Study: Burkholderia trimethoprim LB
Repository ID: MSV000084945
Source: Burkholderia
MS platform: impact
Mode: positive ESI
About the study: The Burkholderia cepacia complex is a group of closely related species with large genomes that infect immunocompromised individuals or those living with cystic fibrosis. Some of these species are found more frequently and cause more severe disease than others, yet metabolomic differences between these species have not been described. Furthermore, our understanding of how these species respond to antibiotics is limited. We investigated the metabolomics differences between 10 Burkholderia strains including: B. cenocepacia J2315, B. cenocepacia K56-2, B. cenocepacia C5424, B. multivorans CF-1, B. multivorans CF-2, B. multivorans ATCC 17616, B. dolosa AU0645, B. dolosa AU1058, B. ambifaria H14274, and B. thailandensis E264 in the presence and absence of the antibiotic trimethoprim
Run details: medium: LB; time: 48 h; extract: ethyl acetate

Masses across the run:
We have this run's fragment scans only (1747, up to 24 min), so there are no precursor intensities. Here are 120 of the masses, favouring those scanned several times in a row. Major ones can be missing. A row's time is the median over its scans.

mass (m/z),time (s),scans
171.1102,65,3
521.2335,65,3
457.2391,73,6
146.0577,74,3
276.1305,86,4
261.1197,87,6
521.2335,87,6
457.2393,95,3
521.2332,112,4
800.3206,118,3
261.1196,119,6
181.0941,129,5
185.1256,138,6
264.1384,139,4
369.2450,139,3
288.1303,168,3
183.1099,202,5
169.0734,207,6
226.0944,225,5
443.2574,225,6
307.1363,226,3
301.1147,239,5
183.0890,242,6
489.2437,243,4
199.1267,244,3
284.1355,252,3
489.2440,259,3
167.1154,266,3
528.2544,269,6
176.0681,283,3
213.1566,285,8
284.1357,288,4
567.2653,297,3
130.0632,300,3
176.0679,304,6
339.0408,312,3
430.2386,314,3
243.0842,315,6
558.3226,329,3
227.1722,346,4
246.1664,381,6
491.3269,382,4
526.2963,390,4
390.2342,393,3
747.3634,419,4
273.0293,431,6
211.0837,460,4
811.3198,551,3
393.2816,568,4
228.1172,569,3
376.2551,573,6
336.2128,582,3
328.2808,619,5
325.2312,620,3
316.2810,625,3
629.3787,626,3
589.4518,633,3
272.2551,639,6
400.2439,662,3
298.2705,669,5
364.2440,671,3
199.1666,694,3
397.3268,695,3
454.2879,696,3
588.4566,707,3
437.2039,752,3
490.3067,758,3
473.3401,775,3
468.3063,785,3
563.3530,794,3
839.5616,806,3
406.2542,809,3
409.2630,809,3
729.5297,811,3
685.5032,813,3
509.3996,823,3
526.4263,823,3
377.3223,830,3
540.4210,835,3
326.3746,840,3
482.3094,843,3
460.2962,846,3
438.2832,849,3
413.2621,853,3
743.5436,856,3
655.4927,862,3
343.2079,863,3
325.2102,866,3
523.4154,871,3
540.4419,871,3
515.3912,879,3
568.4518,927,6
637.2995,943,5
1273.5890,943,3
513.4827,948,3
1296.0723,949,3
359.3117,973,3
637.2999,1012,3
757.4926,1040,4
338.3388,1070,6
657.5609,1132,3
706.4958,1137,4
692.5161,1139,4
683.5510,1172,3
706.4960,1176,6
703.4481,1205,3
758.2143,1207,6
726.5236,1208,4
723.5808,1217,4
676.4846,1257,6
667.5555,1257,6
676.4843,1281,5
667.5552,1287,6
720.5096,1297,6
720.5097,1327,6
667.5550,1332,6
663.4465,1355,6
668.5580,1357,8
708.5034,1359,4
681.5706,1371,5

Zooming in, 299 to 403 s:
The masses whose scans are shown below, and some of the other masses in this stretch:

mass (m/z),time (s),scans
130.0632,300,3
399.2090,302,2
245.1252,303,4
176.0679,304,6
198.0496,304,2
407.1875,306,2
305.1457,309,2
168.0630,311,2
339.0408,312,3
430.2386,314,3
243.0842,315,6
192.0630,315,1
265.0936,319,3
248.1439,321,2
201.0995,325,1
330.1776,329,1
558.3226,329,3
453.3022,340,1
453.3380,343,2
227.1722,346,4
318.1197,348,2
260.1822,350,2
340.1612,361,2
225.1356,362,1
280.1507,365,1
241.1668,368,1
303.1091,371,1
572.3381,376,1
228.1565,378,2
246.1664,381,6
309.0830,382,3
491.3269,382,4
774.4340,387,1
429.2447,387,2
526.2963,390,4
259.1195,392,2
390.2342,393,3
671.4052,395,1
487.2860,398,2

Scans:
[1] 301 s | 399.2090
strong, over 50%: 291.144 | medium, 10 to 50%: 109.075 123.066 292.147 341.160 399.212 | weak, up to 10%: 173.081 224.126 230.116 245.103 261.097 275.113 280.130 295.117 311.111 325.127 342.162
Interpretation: Tentative formulas, best first: C19H31N2O7+ 0.09. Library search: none.

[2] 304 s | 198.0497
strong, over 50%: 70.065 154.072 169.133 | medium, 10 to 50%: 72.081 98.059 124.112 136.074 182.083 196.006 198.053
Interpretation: No formula scored well. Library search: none.

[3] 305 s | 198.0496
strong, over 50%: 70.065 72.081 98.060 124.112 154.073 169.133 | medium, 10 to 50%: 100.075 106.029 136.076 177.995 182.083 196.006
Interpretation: No formula scored well. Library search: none.

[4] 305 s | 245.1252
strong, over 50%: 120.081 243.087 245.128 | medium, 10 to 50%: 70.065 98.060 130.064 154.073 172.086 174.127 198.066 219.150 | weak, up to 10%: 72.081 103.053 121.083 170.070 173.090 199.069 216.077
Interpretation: Small ions: 120.081 C8H10N+, 72.081 C4H10N+, 70.065 C4H8N+. Possible markers: 120.081 (phenylalanine immonium), 70.065 (proline immonium). No formula scored well. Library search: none.

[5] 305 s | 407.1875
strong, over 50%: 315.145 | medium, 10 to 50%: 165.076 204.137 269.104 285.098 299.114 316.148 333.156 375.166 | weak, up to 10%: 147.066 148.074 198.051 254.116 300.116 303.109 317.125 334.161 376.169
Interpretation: C19H27N4O6+; most likely C19H26N4O6 as [M+H]+. No structure assigned. Confidence 0.76.
Peaks: 198.051 C7H8N3O4+; 204.137 C13H18NO+; 303.109 C14H15N4O4+; 315.145 C16H19N4O3+ loss of C3H8O3; 317.125 C15H17N4O4+ loss of C4H10O2; 333.156 C16H21N4O4+ loss of C3H6O2; 375.166 C18H23N4O5+ loss of CH4O

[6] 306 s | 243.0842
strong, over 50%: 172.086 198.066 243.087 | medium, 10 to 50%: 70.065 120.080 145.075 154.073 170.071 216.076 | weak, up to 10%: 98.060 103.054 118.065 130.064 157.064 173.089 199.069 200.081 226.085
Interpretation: Small ions: 118.065 C8H8N+, 70.065 C4H8N+. No formula scored well. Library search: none.

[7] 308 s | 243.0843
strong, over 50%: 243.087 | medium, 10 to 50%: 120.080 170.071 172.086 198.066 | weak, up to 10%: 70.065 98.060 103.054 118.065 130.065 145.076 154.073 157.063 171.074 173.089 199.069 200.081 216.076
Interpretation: Small ions: 118.065 C8H8N+, 103.054 C8H7+, 70.065 C4H8N+. No formula scored well. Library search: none.

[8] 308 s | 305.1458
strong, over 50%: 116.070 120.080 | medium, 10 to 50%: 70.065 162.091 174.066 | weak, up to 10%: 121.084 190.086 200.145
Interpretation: Small ions: 116.070 C5H10NO2+, 70.065 C4H8N+. Tentative formulas, best first: C11H21N4O6+ 0.13. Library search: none.

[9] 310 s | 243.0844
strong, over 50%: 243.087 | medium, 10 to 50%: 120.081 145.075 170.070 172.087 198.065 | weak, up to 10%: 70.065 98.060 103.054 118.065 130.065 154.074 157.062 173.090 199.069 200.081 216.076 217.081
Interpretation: Small ions: 120.081 C8H10N+, 118.065 C8H8N+, 70.065 C4H8N+. Possible markers: 120.081 (phenylalanine immonium). No formula scored well. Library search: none.

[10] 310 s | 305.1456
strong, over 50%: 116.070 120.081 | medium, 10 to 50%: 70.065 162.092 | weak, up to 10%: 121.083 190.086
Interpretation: Small ions: 120.081 C8H10N+, 116.070 C5H10NO2+, 70.065 C4H8N+. Possible markers: 120.081 (phenylalanine immonium), 70.065 (proline immonium). Tentative formulas, best first: C11H21N4O6+ 0.14. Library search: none.

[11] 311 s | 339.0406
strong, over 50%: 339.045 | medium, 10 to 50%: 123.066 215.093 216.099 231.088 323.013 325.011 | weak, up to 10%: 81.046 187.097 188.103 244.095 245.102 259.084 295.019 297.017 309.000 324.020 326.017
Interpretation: [M+H]+ of C13H15BrN4O2, probably Brodimoprim, COc1cc(Cc2cnc(N)nc2N)cc(OC)c1Br. Confidence 0.78. Likely class: Phenol ethers.
Peaks: 81.046 C4H5N2+; 123.066 C5H7N4+ (piece *Cc1cnc(N)nc1N); 187.097 C10H11N4+; 215.093 C11H11N4O+; 231.088 C11H11N4O2+; 245.102 C12H13N4O2+ loss of CH3Br; 295.019 C11H12BrN4O+ loss of C2H4O; 309.000 C11H10BrN4O2+ loss of C2H6; 323.013 C12H12BrN4O2+ loss of CH4; 339.045 precursor
Ranked candidates for C13H15BrN4O2 [M+H]+: 0.78 Brodimoprim, COc1cc(Cc2cnc(N)nc2N)cc(OC)c1Br; 0.12 COc1cc(Cc2cnc(N)nc2N)cc(Br)c1OC; 0.10 not listed

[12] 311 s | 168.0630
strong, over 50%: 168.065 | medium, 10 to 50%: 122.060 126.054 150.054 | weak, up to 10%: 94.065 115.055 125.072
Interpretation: No formula scored well. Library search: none.

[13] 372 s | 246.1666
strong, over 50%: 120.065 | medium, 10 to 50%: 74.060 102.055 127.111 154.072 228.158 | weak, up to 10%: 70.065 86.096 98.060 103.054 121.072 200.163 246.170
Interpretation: No formula scored well. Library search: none.

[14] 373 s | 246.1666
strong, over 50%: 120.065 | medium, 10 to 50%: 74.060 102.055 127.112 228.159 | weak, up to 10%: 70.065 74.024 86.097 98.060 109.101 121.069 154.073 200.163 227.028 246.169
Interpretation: No formula scored well. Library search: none.

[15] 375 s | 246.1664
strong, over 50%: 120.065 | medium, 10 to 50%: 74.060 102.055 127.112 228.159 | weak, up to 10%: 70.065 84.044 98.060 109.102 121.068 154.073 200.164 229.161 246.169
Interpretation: No formula scored well. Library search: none.

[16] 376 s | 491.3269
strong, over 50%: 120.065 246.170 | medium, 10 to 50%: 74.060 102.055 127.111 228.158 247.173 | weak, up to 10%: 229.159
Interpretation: Possibly a dimer of the ion at 246.170. Small ions: 120.065 C4H10NO3+, 102.055 C4H8NO2+, 74.060 C3H8NO+. No formula scored well. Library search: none.

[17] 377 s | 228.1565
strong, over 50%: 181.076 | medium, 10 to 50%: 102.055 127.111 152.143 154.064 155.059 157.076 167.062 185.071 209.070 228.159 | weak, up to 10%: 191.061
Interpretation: No formula scored well. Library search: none.

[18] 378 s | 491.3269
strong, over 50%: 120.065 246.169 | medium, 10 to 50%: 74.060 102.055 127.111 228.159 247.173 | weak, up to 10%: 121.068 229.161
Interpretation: Possibly a dimer of the ion at 246.169. Small ions: 120.065 C4H10NO3+, 102.055 C4H8NO2+, 74.060 C3H8NO+. No formula scored well. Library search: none.

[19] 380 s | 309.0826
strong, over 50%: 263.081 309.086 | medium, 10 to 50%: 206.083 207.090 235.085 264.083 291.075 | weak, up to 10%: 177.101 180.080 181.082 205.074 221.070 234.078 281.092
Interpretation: Tentative formulas, best first: C15H12F3N2O2+ 0.26. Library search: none.

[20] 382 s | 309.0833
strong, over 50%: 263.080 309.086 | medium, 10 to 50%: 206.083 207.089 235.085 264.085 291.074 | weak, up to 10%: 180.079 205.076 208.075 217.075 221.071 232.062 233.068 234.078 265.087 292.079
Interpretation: [M+H]+ of C17H12N2O4, probably Flazin, O=C(O)c1cc2c([nH]c3ccccc32)c(-c2ccc(CO)o2)n1. Confidence 0.81. Likely class: Harmala alkaloids.
Peaks: 180.079 C13H10N+; 205.076 C14H9N2+; 208.075 C14H10NO+; 217.075 C15H9N2+ loss of C2H4O4; 221.071 C14H9N2O+ loss of C3H4O3; 235.085 C15H11N2O+ loss of C2H2O3; 263.080 C16H11N2O2+ loss of CH2O2; 291.074 C17H11N2O3+ loss of H2O; 309.086 precursor
Ranked candidates for C17H12N2O4 [M+H]+: 0.81 Flazin, O=C(O)c1cc2c([nH]c3ccccc32)c(-c2ccc(CO)o2)n1; 0.19 not listed

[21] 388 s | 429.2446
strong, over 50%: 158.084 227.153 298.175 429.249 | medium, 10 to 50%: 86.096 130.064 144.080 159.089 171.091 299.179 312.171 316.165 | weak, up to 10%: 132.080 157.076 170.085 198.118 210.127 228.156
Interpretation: C23H33N4O4+; most likely C23H32N4O4 as [M+H]+. No structure assigned. Confidence 0.85.
Peaks: 86.096 C5H12N+; 130.064 C9H8N+; 132.080 C9H10N+; 144.080 C10H10N+; 157.076 C10H9N2+; 171.091 C11H11N2+; 210.127 C15H16N+; 227.153 C15H19N2+; 298.175 C14H24N3O4+; 312.171 C18H22N3O2+; 316.165 C17H22N3O3+; 429.249 precursor

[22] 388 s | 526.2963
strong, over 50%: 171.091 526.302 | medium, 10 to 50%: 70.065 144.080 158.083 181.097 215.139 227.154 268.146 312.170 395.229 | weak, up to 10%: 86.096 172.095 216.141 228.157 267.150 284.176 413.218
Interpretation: Ion formula probably C28H40N5O5+. Confidence 0.66.
Peaks: 70.065 C4H8N+; 86.096 C5H12N+; 144.080 C10H10N+; 171.091 C11H11N2+; 181.097 C9H13N2O2+; 215.139 C10H19N2O3+; 227.154 C15H19N2+; 267.150 C17H19N2O+; 284.176 C17H22N3O+; 312.170 C18H22N3O2+; 413.218 C22H29N4O4+; 526.302 precursor
Ranked candidates for C28H39N5O5 [M+H]+: 0.11 CC(C)CC1NC(C(=O)NCC(=O)N2CCCC2C(=O)NC(C(=O)O)C(C)C)Cc2c[nH]c3cccc1c23 (in silico); 0.89 not listed

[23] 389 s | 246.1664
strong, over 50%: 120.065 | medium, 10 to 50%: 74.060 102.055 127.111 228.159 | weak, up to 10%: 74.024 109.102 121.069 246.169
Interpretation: No formula scored well. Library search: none.

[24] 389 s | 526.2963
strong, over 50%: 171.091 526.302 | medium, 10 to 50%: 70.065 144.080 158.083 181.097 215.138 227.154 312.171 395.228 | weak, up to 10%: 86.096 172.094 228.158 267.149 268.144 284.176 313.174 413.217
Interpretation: Ion formula probably C28H40N5O5+. Confidence 0.66.
Peaks: 70.065 C4H8N+; 86.096 C5H12N+; 144.080 C10H10N+; 171.091 C11H11N2+; 181.097 C9H13N2O2+; 215.138 C10H19N2O3+; 227.154 C15H19N2+; 267.149 C17H19N2O+; 268.144 C16H18N3O+; 284.176 C17H22N3O+; 312.171 C18H22N3O2+; 395.228 C19H31N4O5+; 413.217 C22H29N4O4+; 526.302 precursor
Ranked candidates for C28H39N5O5 [M+H]+: 0.11 CC(C)CC1NC(C(=O)NCC(=O)N2CCCC2C(=O)NC(C(=O)O)C(C)C)Cc2c[nH]c3cccc1c23 (in silico); 0.89 not listed

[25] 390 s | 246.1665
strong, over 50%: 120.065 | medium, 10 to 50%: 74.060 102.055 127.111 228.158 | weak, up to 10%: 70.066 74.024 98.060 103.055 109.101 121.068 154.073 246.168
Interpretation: No formula scored well. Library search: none.

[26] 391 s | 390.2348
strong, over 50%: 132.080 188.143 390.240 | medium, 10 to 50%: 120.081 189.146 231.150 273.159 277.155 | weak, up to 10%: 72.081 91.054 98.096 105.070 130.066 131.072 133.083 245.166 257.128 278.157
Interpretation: Ion formula probably C21H32N3O4+. Confidence 0.78.
Peaks: 72.081 C4H10N+; 91.054 C7H7+; 98.096 C6H12N+; 105.070 C8H9+; 120.081 C8H10N+; 130.066 C9H8N+; 132.080 C9H10N+; 188.143 C13H18N+; 231.150 C14H19N2O+; 245.166 C15H21N2O+; 257.128 C15H17N2O2+; 273.159 C16H21N2O2+; 277.155 C15H21N2O3+; 390.240 precursor

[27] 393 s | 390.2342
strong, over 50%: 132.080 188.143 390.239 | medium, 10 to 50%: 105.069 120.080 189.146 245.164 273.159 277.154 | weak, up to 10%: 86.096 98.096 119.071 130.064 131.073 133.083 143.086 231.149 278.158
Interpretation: Ion formula probably C21H32N3O4+. Confidence 0.78.
Peaks: 86.096 C5H12N+; 98.096 C6H12N+; 105.069 C8H9+; 119.071 C5H11O3+; 120.080 C8H10N+; 130.064 C9H8N+; 132.080 C9H10N+; 143.086 C11H11+; 188.143 C13H18N+; 231.149 C14H19N2O+; 245.164 C15H21N2O+; 273.159 C16H21N2O2+; 277.154 C15H21N2O3+; 390.239 precursor

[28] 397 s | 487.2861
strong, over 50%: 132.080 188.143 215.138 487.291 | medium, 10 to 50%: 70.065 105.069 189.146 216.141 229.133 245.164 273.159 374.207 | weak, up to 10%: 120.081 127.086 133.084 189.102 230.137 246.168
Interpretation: C26H39N4O5+; most likely C26H38N4O5 as [M+H]+. No structure assigned. Confidence 0.76.
Peaks: 70.065 C4H8N+; 105.069 C8H9+; 120.081 C8H10N+; 127.086 C6H11N2O+; 132.080 C9H10N+; 188.143 C13H18N+; 189.102 C11H13N2O+; 215.138 C10H19N2O3+; 229.133 C14H17N2O+; 245.164 C15H21N2O+; 273.159 C16H21N2O2+; 374.207 C20H28N3O4+; 487.291 precursor

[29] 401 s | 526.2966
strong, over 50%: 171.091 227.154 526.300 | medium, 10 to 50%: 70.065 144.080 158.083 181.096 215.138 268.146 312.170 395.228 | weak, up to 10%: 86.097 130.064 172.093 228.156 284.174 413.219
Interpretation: Ion formula probably C28H40N5O5+. Confidence 0.66.
Peaks: 70.065 C4H8N+; 86.097 C5H12N+; 130.064 C9H8N+; 144.080 C10H10N+; 171.091 C11H11N2+; 181.096 C9H13N2O2+; 215.138 C10H19N2O3+; 227.154 C15H19N2+; 312.170 C18H22N3O2+; 395.228 C19H31N4O5+; 526.300 precursor
Ranked candidates for C28H39N5O5 [M+H]+: 0.11 CC(C)CC1NC(C(=O)NCC(=O)N2CCCC2C(=O)NC(C(=O)O)C(C)C)Cc2c[nH]c3cccc1c23 (in silico); 0.89 not listed

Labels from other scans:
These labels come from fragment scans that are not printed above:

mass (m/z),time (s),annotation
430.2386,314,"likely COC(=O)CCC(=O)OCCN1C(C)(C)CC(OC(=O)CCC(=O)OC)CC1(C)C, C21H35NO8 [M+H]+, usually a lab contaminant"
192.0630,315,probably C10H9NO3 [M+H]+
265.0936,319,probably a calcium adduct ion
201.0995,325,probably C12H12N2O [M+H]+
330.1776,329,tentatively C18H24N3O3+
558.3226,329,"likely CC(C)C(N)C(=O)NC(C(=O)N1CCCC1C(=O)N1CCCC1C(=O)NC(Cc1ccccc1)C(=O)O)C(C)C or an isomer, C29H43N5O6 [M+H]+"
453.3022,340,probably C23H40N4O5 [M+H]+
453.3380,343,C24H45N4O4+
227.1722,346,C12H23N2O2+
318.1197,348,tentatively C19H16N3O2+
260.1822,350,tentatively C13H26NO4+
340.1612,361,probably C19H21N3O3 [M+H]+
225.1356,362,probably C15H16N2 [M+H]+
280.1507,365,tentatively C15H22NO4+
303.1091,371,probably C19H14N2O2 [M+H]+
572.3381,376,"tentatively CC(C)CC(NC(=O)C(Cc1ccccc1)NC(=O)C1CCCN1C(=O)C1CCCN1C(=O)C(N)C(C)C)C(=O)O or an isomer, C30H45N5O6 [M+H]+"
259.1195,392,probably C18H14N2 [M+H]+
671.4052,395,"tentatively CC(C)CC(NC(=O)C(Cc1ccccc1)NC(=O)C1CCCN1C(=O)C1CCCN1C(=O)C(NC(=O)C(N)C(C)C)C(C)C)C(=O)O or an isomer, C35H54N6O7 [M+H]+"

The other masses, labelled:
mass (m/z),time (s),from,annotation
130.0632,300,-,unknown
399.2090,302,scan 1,unknown
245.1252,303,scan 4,unknown
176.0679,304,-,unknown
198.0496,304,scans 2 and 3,unknown
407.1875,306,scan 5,probably C19H26N4O6 [M+H]+
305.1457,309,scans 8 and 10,unknown
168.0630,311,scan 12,unknown
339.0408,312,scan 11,"likely Brodimoprim, C13H15BrN4O2 [M+H]+"
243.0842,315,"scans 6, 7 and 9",unknown
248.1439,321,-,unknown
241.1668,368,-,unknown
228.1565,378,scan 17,unknown
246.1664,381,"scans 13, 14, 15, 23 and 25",unknown
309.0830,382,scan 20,"likely Flazin, C17H12N2O4 [M+H]+"
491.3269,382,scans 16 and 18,unknown
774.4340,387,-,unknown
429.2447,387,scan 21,probably C23H32N4O4 [M+H]+
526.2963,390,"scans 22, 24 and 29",tentatively C28H40N5O5+
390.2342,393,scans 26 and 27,tentatively C21H32N3O4+
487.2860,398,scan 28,probably C26H38N4O5 [M+H]+